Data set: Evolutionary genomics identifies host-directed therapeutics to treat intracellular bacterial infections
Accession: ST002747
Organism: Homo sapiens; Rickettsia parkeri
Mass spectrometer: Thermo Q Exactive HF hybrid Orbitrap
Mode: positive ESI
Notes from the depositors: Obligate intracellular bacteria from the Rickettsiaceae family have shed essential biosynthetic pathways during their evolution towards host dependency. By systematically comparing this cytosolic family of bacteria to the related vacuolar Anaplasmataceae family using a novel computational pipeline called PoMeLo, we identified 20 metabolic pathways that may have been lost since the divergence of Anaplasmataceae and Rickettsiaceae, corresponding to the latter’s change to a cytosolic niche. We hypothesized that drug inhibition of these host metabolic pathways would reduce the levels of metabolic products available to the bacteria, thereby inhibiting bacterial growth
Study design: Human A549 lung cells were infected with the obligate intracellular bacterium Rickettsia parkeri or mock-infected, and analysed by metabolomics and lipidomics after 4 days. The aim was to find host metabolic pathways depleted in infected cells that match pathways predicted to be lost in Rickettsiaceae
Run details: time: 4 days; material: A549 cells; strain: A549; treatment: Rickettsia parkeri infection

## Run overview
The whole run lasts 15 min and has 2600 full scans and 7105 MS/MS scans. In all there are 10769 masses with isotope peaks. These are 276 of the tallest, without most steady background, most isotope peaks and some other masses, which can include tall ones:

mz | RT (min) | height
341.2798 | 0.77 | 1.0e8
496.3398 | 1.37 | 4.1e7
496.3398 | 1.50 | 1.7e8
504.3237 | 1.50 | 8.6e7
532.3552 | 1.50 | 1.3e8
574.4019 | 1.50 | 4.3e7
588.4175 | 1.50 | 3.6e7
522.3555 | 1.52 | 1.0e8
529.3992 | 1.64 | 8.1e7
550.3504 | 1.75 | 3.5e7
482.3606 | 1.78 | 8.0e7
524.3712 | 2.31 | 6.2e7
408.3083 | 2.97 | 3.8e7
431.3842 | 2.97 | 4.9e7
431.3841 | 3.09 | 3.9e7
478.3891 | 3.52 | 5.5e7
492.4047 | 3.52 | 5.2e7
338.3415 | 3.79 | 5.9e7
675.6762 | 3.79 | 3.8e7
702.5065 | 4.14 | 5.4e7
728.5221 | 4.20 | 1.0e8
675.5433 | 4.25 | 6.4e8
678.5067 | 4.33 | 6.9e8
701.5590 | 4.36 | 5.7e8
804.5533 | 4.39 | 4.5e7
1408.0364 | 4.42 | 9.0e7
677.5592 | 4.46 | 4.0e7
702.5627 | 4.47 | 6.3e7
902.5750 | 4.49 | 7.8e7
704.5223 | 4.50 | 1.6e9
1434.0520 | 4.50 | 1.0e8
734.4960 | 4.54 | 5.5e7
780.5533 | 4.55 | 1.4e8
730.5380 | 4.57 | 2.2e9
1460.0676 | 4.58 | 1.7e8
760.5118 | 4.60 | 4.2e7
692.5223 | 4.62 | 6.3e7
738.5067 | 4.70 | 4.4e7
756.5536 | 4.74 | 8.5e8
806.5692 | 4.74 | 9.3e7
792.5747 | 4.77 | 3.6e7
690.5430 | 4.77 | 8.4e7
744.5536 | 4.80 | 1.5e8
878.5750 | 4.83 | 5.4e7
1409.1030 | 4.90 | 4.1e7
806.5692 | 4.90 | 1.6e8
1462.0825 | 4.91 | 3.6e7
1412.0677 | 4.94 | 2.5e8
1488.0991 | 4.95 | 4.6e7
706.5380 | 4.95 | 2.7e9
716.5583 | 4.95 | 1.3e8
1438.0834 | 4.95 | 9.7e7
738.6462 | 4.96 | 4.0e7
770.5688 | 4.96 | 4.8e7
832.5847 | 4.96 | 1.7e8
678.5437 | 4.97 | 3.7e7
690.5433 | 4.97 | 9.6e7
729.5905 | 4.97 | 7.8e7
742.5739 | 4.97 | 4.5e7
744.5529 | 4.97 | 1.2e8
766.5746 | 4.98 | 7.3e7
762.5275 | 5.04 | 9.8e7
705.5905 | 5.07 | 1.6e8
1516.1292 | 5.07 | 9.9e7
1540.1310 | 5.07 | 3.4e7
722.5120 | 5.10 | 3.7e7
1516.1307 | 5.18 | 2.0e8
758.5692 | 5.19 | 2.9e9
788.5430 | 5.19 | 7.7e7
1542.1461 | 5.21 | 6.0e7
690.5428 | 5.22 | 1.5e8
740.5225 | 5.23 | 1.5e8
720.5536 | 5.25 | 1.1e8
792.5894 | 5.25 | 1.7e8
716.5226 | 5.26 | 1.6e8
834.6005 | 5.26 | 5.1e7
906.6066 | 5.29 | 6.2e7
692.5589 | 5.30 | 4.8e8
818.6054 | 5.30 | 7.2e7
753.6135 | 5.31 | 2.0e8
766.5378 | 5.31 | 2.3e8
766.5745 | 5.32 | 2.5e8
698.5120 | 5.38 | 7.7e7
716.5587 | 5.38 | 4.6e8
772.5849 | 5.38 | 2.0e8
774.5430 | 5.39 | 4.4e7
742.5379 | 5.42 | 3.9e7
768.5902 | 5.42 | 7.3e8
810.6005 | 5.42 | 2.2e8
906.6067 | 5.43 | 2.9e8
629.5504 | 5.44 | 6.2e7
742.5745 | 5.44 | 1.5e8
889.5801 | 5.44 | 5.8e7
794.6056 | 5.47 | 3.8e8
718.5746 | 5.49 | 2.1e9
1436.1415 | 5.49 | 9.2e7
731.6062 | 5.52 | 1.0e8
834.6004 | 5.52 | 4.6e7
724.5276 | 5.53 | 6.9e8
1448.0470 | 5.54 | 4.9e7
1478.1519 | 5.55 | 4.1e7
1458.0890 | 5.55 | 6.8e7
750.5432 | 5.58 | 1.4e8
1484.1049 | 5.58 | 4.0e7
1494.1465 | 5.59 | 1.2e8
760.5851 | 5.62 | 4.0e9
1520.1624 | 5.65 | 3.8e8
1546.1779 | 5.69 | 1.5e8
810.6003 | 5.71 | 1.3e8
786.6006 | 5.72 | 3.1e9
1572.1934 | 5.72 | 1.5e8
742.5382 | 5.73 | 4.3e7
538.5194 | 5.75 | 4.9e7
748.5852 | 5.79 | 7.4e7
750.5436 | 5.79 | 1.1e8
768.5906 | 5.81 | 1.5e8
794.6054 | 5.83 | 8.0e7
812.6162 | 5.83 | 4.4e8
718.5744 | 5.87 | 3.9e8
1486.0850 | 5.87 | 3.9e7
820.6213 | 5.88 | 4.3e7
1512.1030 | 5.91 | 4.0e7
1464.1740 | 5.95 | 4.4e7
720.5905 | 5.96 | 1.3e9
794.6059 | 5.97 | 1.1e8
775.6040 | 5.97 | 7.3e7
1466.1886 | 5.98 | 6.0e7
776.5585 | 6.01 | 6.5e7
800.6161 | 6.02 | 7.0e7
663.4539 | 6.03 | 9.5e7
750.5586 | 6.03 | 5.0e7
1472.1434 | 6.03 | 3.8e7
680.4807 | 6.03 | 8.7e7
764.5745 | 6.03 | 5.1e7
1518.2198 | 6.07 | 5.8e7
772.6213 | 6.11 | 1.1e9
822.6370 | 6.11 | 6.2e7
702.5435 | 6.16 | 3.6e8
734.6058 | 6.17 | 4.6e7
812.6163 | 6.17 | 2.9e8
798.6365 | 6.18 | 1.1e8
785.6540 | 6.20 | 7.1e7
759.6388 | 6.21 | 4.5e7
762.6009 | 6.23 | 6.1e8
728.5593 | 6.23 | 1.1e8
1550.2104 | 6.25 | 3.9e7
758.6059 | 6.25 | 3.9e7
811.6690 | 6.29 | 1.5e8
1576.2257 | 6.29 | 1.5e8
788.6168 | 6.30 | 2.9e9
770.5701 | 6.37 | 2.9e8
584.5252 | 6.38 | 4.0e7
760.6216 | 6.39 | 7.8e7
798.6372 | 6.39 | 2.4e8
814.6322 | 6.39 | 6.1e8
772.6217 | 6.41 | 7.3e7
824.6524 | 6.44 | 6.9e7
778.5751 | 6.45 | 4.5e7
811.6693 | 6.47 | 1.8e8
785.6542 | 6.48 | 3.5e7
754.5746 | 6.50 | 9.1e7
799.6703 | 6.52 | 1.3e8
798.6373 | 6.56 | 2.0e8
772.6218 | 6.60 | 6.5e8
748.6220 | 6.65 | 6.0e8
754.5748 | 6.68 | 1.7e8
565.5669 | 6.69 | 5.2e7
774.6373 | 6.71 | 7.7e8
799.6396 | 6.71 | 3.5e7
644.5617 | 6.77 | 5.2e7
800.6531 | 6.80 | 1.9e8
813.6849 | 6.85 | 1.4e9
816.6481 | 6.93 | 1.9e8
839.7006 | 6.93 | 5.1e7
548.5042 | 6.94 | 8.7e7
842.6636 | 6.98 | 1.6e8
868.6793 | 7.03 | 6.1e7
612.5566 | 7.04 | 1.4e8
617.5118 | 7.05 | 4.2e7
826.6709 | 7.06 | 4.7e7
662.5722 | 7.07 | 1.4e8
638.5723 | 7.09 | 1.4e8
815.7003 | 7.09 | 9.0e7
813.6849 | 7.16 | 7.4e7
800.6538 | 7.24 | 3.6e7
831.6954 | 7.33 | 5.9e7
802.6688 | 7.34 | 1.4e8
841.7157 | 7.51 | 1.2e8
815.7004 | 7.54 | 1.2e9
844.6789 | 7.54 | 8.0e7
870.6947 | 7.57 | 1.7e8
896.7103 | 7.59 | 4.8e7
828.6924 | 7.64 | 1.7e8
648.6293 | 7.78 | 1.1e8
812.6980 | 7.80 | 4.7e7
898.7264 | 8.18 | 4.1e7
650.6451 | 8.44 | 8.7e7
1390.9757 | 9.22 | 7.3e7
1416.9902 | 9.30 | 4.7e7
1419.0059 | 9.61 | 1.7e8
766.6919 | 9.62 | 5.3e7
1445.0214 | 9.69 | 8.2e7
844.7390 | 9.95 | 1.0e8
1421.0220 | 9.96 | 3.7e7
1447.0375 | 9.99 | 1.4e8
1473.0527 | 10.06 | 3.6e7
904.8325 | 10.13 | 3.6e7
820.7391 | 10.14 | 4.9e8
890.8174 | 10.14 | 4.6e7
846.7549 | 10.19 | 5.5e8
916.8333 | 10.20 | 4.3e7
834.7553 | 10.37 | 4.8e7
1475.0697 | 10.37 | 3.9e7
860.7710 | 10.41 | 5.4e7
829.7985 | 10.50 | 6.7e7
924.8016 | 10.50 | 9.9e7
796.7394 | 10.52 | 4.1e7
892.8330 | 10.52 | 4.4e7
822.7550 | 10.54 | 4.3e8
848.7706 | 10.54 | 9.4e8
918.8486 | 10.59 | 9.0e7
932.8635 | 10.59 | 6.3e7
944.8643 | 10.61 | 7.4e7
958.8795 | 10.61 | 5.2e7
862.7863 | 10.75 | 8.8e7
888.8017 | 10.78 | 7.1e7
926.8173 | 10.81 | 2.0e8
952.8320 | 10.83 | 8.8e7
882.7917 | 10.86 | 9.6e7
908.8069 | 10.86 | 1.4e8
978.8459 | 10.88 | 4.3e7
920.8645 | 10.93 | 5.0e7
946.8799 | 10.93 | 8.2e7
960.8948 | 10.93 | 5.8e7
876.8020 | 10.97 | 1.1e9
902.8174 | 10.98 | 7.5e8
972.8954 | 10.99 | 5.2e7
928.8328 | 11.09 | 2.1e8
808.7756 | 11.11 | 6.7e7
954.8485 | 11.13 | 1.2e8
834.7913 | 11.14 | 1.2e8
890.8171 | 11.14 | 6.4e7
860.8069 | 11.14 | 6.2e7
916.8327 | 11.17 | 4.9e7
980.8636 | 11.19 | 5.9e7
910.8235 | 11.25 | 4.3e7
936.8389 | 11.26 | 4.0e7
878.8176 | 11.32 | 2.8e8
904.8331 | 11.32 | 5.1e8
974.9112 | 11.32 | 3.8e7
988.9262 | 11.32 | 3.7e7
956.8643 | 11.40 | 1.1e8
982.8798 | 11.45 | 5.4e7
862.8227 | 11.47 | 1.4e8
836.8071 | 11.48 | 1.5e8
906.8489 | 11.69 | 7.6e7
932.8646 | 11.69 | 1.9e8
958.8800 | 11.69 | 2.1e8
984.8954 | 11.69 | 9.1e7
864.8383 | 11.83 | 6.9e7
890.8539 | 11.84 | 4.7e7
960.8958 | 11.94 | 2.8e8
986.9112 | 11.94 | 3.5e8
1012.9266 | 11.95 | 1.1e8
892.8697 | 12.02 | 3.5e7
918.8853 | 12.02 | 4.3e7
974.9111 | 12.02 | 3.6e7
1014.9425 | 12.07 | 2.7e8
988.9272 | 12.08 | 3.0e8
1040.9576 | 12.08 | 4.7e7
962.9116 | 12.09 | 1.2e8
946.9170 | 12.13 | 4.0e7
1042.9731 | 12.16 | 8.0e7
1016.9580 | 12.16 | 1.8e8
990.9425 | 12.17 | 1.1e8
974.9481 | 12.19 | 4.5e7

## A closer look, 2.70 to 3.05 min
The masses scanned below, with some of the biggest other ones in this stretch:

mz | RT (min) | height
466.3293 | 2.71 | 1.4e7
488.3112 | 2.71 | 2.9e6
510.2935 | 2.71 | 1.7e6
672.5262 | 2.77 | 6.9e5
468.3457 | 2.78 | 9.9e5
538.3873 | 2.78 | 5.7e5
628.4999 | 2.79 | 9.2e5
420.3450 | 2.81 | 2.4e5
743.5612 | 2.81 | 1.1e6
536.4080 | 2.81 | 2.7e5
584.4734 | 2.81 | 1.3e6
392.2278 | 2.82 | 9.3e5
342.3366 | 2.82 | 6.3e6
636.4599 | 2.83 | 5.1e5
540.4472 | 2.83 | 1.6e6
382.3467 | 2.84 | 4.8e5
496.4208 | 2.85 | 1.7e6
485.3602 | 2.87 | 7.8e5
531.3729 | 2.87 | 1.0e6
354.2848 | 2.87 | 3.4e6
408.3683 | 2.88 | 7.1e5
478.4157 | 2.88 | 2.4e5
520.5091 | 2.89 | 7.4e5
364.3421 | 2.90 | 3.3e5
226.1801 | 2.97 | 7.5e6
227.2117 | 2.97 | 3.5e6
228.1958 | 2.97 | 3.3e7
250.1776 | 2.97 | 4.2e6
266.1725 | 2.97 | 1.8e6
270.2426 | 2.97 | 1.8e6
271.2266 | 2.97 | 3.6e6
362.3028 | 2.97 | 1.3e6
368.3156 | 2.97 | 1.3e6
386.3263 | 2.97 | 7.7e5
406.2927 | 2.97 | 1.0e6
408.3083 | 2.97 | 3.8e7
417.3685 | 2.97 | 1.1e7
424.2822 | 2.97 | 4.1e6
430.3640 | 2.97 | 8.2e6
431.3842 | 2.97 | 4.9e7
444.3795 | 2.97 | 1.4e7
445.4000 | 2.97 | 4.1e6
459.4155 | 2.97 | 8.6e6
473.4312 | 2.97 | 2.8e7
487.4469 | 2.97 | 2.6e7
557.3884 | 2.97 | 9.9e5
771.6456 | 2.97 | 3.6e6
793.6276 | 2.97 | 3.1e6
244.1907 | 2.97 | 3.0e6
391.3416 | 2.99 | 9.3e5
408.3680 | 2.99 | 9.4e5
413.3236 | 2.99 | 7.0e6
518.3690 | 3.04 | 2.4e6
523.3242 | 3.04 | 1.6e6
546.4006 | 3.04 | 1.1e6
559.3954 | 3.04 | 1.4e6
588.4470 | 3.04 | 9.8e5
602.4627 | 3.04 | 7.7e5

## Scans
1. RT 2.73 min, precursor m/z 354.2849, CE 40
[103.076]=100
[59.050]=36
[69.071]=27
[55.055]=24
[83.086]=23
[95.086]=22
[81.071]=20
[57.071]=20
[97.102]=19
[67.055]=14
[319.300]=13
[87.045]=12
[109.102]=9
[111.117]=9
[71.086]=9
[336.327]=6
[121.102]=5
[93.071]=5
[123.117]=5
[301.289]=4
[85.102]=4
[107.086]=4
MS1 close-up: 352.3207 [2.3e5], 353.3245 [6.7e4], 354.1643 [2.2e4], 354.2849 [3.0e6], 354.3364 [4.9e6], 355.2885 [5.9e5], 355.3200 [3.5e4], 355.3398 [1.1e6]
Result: Ion C17H40NO6+, likely [M+NH4]+ of C17H36O6; structure open. Estimated probability 0.88. Class: Organooxygen compounds. This scan alone may not settle the call. The spectrum may be mixed.
Peak assignments: 55.055 C4H7+; 57.071 C4H9+; 59.050 C3H7O+; 67.055 C5H7+; 69.071 C5H9+; 71.086 C5H11+; 81.071 C6H9+; 83.086 C6H11+; 85.102 C6H13+; 87.045 C4H7O2+; 93.071 C7H9+; 95.086 C7H11+; 97.102 C7H13+; 103.076 C5H11O2+; 107.086 C8H11+; 109.102 C8H13+; 111.117 C8H15+; 121.102 C9H13+; 123.117 C9H15+
Ranked candidates for C17H36O6 [M+NH4]+: CCCCOCCOCCOCOCCOCCOCCCC 0.38; something else 0.62

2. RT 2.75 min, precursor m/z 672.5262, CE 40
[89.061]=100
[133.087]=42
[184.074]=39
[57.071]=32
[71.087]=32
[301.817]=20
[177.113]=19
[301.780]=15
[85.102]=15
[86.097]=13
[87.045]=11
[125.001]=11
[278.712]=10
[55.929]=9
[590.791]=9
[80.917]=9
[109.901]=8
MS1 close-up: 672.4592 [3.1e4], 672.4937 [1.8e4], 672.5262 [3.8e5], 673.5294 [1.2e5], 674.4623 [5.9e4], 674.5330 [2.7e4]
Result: Small ions: 133.087 C6H13O3+, 89.061 C4H9O2+, 86.097 C5H12N+, 85.102 C6H13+.

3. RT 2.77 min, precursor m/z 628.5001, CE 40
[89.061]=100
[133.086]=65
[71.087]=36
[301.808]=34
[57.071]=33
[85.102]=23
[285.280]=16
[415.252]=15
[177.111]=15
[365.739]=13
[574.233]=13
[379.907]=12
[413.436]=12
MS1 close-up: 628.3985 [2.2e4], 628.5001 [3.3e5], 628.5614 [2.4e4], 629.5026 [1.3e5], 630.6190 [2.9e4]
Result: Ion C32H70NO10+, likely [M+NH4]+ of C32H66O10; structure open. Estimated probability 0.93. Class: Organooxygen compounds.
Peak assignments: 57.071 C4H9+; 71.087 C5H11+; 85.102 C6H13+; 89.061 C4H9O2+; 133.086 C6H13O3+
Ranked candidates for C32H66O10 [M+NH4]+: CCCCCCCCCCCCCCOCCOCCOCCOCCOCCOCCOCCOCCOCCO 0.50; something else 0.50

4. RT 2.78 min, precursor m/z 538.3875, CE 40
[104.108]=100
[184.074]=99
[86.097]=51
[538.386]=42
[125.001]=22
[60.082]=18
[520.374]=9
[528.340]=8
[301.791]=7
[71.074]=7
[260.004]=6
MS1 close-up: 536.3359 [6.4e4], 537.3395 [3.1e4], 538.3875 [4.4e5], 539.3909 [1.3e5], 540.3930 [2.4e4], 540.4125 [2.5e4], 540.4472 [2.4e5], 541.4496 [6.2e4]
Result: [M+H]+ of LPC 19:0, C27H56NO7P (rule-based lipid annotation).
Peak assignments: 60.082 C3H10N+; 86.097 C5H12N+; 104.108 C5H14NO+; 125.001 C2H6O4P+; 184.074 C5H15NO4P+; 538.386 C27H57NO7P+ (precursor)

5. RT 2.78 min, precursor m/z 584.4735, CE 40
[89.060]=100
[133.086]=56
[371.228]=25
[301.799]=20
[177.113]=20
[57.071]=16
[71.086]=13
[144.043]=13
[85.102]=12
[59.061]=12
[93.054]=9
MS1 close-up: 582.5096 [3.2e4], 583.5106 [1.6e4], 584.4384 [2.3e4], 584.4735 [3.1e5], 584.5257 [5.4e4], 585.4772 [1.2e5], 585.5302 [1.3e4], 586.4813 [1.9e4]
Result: [M+NH4]+ of C30H62O9; a weak lead is CCCCCCCCCCCCCCOCCOCCOCCOCCOCCOCCOCCOCCO or something close to it. Estimated probability 0.69.
Peak assignments: 57.071 C4H9+; 71.086 C5H11+; 85.102 C6H13+; 89.060 C4H9O2+; 133.086 C6H13O3+; 177.113 C8H17O4+

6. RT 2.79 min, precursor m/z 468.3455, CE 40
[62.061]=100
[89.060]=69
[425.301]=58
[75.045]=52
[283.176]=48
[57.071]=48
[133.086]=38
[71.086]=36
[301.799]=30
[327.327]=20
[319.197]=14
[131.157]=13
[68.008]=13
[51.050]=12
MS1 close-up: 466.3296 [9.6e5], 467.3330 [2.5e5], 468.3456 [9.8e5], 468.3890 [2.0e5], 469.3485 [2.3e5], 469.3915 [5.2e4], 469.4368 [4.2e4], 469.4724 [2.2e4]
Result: Tentatively the lipid LPE O-18:0 (C23H50NO6P, [M+H]+). Estimated probability 0.55.
Peak assignments: 57.071 C4H9+; 62.061 C2H8NO+; 71.086 C5H11+; 75.045 C3H7O2+

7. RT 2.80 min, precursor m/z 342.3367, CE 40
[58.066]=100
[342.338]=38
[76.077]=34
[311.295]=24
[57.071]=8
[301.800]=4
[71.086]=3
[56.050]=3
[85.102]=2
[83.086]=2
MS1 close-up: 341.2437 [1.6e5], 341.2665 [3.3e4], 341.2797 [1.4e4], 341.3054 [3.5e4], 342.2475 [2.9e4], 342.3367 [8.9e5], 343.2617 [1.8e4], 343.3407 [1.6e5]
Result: Ion C21H44NO2+, likely [M+H]+ of C21H43NO2; structure open. Estimated probability 0.99. Class: Fatty Acyls.
Peak assignments: 57.071 C4H9+; 58.066 C3H8N+; 76.077 C3H10NO+; 342.338 C21H44NO2+ (precursor)
Ranked candidates for C21H43NO2 [M+H]+: N-(2-hydroxyethyl)-N-methyloctadecanamide, CCCCCCCCCCCCCCCCCC(=O)N(C)CCO 0.07; 2-(methylamino)ethyl octadecanoate, CCCCCCCCCCCCCCCCCC(=O)OCCNC 0.03; something else 0.90

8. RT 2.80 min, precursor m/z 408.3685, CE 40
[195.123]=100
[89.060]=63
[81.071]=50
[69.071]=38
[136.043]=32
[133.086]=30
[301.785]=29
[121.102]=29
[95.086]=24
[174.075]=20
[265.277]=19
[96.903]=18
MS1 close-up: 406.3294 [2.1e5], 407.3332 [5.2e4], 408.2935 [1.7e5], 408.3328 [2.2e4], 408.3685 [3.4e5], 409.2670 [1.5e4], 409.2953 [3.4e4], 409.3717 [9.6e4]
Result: Ion C22H50NO5+, likely [M+NH4]+ of C22H46O5; structure open. Estimated probability 0.79. Class: Organooxygen compounds. This scan alone may not settle the call.
Peak assignments: 69.071 C5H9+; 81.071 C6H9+; 95.086 C7H11+; 121.102 C9H13+; 195.123 C8H19O5+
Ranked candidates for C22H46O5 [M+NH4]+: 2-[2-[2-(2-tetradecoxyethoxy)ethoxy]ethoxy]ethanol, CCCCCCCCCCCCCCOCCOCCOCCOCCO 0.24; something else 0.76

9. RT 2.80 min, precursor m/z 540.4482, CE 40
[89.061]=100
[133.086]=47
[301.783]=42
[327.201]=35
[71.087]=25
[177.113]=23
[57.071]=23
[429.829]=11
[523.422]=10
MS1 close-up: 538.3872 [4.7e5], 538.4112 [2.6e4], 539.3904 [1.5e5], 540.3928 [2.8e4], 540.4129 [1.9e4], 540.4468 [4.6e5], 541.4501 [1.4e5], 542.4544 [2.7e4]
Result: [M+NH4]+ of C28H58O8; a weak lead is CCCCCCCCCCCCCCOCCOCCOCCOCCOCCOCCOCCO or something close to it. Estimated probability 0.58. Class: Organooxygen compounds.
Peak assignments: 57.071 C4H9+; 71.087 C5H11+

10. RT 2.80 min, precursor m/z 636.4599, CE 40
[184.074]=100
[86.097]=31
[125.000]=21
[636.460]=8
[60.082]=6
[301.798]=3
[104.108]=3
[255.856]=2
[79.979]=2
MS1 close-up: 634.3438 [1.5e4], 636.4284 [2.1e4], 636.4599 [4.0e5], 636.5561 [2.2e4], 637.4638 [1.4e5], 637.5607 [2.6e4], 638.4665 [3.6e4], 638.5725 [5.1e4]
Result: phosphatidylcholine; PC 25:0; C33H66NO8P; [M+H]+.
Peak assignments: 60.082 C3H10N+; 86.097 C5H12N+; 125.000 C2H6O4P+; 184.074 C5H15NO4P+; 636.460 C33H67NO8P+ (precursor)

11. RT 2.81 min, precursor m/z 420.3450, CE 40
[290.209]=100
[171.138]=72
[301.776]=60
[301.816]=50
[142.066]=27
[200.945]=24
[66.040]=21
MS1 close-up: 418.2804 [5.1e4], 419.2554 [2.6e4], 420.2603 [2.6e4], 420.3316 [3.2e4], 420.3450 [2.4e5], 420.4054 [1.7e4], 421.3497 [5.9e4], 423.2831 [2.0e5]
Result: Ion formula probably C24H47NNaO3+. This ion alone may not settle the call.

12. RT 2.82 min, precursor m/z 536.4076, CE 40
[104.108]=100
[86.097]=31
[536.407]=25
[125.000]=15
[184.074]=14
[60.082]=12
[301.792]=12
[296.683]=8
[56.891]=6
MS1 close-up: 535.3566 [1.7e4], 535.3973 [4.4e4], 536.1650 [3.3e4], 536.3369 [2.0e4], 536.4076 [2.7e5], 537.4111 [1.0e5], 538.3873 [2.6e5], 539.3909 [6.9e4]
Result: Likely the lipid LPC O-20:1 (C28H58NO6P, [M+H]+). Estimated probability 0.86.
Peak assignments: 60.082 C3H10N+; 86.097 C5H12N+; 104.108 C5H14NO+; 125.000 C2H6O4P+; 184.074 C5H15NO4P+; 536.407 C28H59NO6P+ (precursor)

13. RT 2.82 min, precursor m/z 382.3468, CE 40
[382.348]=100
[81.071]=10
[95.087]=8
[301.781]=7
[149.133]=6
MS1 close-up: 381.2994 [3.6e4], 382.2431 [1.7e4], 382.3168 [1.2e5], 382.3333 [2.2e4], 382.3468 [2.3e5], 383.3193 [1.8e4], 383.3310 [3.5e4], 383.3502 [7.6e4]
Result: Ion formula probably C27H44N+. Estimated probability 0.64.
Peak assignments: 81.071 C6H9+; 95.087 C7H11+; 149.133 C11H17+; 382.348 C27H44N+ (precursor)
Ranked candidates for C27H43N [M+H]+: C=C1CCC2C3CCC4CC(=CCC5CCN(C)C5)CCC4(C)C3CCC12C 0.12; CC(C)CCCC(C)C1CCC2C3C(C#N)=C4CCCCC4(C)C3CCC12C 0.05; something else 0.83

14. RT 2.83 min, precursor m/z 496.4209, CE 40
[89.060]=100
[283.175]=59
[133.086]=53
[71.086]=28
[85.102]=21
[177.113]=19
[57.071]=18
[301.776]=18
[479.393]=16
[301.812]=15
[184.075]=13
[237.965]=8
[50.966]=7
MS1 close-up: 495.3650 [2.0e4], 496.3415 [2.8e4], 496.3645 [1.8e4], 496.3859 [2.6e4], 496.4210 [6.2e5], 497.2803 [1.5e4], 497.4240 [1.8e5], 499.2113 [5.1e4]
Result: Ion C26H58NO7+, likely [M+NH4]+ of C26H54O7; structure open. Estimated probability 0.97.
Peak assignments: 57.071 C4H9+; 71.086 C5H11+; 85.102 C6H13+
Ranked candidates for C26H54O7 [M+NH4]+: 3,6,9,12,15,18-Hexaoxadotriacontan-1-ol, CCCCCCCCCCCCCCOCCOCCOCCOCCOCCOCCO 0.54; something else 0.46

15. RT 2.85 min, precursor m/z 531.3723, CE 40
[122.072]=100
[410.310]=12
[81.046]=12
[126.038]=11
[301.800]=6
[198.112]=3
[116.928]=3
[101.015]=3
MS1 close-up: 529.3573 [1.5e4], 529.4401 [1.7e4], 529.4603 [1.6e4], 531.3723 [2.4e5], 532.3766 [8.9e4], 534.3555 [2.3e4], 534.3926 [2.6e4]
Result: Small ions: 122.072 C6H8N3+, 81.046 C4H5N2+.

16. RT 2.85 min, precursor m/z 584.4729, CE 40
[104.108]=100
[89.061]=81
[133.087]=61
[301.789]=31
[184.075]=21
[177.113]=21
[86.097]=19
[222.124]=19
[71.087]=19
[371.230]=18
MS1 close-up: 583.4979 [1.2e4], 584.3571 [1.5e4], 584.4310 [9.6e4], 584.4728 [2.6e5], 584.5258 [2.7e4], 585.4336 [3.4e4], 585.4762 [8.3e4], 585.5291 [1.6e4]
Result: Ion formula probably C30H66NO9+. Estimated probability 0.70.
Peak assignments: 71.087 C5H11+; 89.061 C4H9O2+; 133.087 C6H13O3+; 177.113 C8H17O4+; 371.230 C16H35O9+

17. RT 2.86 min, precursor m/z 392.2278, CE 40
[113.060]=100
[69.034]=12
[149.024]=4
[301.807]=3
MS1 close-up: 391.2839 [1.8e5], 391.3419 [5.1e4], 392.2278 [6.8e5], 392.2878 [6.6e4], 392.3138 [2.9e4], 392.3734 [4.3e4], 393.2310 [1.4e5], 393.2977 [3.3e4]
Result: [M+NH4]+ of C18H30O8; a weak lead is C=C(C)C(=O)OCCOCCOCCOCCOCCOC(=O)C(=C)C or something close to it. Estimated probability 0.52.
Peak assignments: 69.034 C4H5O+; 113.060 C6H9O2+
Ranked candidates for C18H30O8 [M+NH4]+: C=C(C)C(=O)OCCOCCOCCOCCOCCOC(=O)C(=C)C 0.37; something else 0.63

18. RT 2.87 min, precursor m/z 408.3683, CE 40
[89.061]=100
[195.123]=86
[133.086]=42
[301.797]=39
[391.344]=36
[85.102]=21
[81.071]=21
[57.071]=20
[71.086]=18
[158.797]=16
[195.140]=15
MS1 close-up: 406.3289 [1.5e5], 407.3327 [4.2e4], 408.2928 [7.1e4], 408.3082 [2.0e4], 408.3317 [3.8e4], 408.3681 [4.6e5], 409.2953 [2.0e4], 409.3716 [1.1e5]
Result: [M+NH4]+ of C22H46O5; a weak lead is 2-[2-[2-(2-tetradecoxyethoxy)ethoxy]ethoxy]ethanol, CCCCCCCCCCCCCCOCCOCCOCCOCCO or something close to it. Estimated probability 0.59. Class: Organooxygen compounds.
Peak assignments: 57.071 C4H9+; 71.086 C5H11+; 81.071 C6H9+; 85.102 C6H13+; 391.344 C22H47O5+ (NH3 lost)

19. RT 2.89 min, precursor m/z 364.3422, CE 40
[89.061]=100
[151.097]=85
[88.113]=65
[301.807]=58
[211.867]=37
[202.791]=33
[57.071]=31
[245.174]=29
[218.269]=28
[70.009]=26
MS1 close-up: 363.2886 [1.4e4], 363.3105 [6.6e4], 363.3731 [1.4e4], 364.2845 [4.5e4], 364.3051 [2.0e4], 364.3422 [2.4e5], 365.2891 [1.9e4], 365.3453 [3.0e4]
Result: Ion formula probably C20H46NO4+. Estimated probability 0.55.
Peak assignments: 57.071 C4H9+; 151.097 C6H15O4+

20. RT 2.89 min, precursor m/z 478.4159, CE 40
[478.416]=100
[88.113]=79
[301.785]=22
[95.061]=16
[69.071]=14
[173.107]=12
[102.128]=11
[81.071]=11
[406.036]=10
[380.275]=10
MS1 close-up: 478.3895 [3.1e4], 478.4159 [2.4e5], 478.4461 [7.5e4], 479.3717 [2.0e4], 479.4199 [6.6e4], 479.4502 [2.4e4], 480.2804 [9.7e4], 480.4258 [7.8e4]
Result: Formula candidates: C32H52N3+ 0.64. Under C32H52N3+: peaks explained: 102.128 C6H16N+, 95.061 C5H7N2+, 88.113 C5H14N+, 81.071 C6H9+, 69.071 C5H9+.

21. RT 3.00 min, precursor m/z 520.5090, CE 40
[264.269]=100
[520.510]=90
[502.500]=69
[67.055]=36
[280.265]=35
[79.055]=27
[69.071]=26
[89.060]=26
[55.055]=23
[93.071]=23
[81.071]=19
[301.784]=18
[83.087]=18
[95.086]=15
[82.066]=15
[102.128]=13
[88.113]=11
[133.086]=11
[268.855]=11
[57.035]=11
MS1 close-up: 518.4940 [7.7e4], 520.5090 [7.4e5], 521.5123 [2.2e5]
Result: The fragments point to ceramide: Cer 18:1;O2/16:0, C34H67NO3, [M+H-H2O]+.
Peak assignments: 55.055 C4H7+; 57.035 C3H5O+; 67.055 C5H7+; 69.071 C5H9+; 79.055 C6H7+; 81.071 C6H9+; 82.066 C5H8N+; 83.087 C6H11+; 88.113 C5H14N+; 93.071 C7H9+; 95.086 C7H11+; 102.128 C6H16N+; 280.265 C18H34NO+; 502.500 C34H64NO+ (H2O lost); 520.510 C34H66NO2+ (precursor)

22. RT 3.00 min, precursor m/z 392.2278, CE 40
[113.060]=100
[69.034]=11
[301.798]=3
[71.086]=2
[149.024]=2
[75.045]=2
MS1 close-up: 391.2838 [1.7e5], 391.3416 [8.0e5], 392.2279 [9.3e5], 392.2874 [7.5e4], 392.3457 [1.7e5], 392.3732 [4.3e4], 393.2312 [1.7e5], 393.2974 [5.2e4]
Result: Ion formula C18H34NO8+; adduct and structure open. Estimated probability 1.00.
Peak assignments: 69.034 C4H5O+; 113.060 C6H9O2+

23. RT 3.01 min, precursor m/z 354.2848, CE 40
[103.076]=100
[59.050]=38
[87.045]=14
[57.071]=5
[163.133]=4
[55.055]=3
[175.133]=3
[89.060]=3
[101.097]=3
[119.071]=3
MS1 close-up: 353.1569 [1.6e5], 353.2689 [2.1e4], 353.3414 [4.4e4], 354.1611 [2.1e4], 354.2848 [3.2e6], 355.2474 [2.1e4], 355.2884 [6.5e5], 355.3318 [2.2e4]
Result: Ion C17H40NO6+, likely [M+NH4]+ of C17H36O6; structure open. Estimated probability 0.95. Class: Organooxygen compounds.
Peak assignments: 57.071 C4H9+; 59.050 C3H7O+; 87.045 C4H7O2+; 103.076 C5H11O2+
Ranked candidates for C17H36O6 [M+NH4]+: CCCCOCCOCCOCOCCOCCOCCCC 0.38; something else 0.62

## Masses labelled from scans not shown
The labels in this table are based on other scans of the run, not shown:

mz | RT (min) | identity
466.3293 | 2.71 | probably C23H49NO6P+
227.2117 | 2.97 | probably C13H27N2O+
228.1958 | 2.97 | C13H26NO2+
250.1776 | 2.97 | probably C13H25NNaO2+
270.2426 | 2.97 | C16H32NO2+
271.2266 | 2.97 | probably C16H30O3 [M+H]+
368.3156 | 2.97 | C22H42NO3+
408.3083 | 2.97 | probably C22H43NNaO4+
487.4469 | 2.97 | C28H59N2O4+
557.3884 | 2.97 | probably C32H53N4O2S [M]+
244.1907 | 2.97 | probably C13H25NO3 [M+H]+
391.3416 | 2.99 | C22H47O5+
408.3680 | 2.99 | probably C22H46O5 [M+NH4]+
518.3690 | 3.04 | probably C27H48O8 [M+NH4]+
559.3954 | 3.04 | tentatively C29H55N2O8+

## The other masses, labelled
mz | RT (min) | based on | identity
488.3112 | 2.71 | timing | probably [M+Na]+ of the molecule that gives 466.3293 (C23H48NO6P)
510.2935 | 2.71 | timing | probably [M+2Na-H]+ of the molecule that gives 466.3293 (C23H48NO6P)
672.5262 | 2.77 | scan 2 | no label
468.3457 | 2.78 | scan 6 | tentatively LPE O-18:0, C23H50NO6P [M+H]+
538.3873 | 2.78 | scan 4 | LPC 19:0, C27H56NO7P [M+H]+
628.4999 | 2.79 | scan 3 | probably C32H66O10 [M+NH4]+
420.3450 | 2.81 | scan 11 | tentatively C24H47NNaO3+
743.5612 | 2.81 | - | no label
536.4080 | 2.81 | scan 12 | likely LPC O-20:1, C28H58NO6P [M+H]+
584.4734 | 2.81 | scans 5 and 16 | tentatively CCCCCCCCCCCCCCOCCOCCOCCOCCOCCOCCOCCOCCO or an isomer, C30H62O9 [M+NH4]+, usually a lab contaminant
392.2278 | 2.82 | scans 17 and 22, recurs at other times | tentatively C=C(C)C(=O)OCCOCCOCCOCCOCCOC(=O)C(=C)C or an isomer, C18H30O8 [M+NH4]+, usually a lab contaminant (perhaps background, or a peak's tail)
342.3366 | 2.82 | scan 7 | probably C21H43NO2 [M+H]+
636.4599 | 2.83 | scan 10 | PC 25:0, C33H66NO8P [M+H]+
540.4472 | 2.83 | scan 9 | tentatively CCCCCCCCCCCCCCOCCOCCOCCOCCOCCOCCOCCO or an isomer, C28H58O8 [M+NH4]+, usually a lab contaminant
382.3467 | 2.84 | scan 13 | tentatively C27H44N+
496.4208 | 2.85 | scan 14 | probably C26H54O7 [M+NH4]+
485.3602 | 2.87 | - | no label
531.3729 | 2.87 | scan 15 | no label
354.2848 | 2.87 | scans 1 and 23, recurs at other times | probably C17H36O6 [M+NH4]+ (the spectrum may be mixed) (perhaps background, or a peak's tail)
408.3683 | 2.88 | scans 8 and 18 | tentatively 2-[2-[2-(2-tetradecoxyethoxy)ethoxy]ethoxy]ethanol or an isomer, C22H46O5 [M+NH4]+, usually a lab contaminant
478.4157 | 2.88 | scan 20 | no label
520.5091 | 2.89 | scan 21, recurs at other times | Cer 18:1;O2/16:0, C34H67NO3 [M+H-H2O]+ (perhaps background, or a peak's tail)
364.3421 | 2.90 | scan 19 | tentatively C20H46NO4+
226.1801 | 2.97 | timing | probably [M+H-H2O]+ of the molecule that gives 244.1907 (C13H25NO3)
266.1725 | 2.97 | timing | probably [M+Na]+ of the molecule that gives 244.1907 (C13H25NO3)
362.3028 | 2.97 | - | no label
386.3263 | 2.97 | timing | probably [M+H]+ of the molecule that gives 408.3083 (C22H43NO4)
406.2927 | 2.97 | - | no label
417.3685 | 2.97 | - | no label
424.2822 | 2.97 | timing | probably [M+K]+ of the molecule that gives 408.3083 (C22H43NO4)
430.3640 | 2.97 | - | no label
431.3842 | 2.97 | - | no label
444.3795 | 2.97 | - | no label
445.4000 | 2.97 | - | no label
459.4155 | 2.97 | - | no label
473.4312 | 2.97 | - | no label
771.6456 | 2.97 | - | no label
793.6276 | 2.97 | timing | probably [2M+Na]+ of the molecule that gives 408.3083 (C22H43NO4)
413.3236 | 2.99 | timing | probably [M+Na]+ of the molecule that gives 408.3680 (C22H46O5)
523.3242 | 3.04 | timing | probably [M+Na]+ of the molecule that gives 518.3690 (C27H48O8)
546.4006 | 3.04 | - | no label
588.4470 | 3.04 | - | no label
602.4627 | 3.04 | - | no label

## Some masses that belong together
- At 2.71 min, 3 masses probably come from one molecule, C23H48NO6P: 466.3293 [M+H]+, 488.3112 [M+Na]+ and 510.2935 [M+2Na-H]+.
- At 2.97 min, 4 masses probably come from one molecule, C22H43NO4: 408.3083 [M+Na]+, 386.3263 [M+H]+, 424.2822 [M+K]+ and 793.6276 [2M+Na]+.
- At 2.97 min, 3 masses probably come from one molecule, C13H25NO3: 244.1907 [M+H]+, 266.1725 [M+Na]+ and 226.1801 [M+H-H2O]+.
- At 2.99 min, 2 masses probably come from one molecule, C22H46O5: 408.3680 [M+NH4]+ and 413.3236 [M+Na]+.
- At 3.04 min, 2 masses probably come from one molecule, C27H48O8: 518.3690 [M+NH4]+ and 523.3242 [M+Na]+.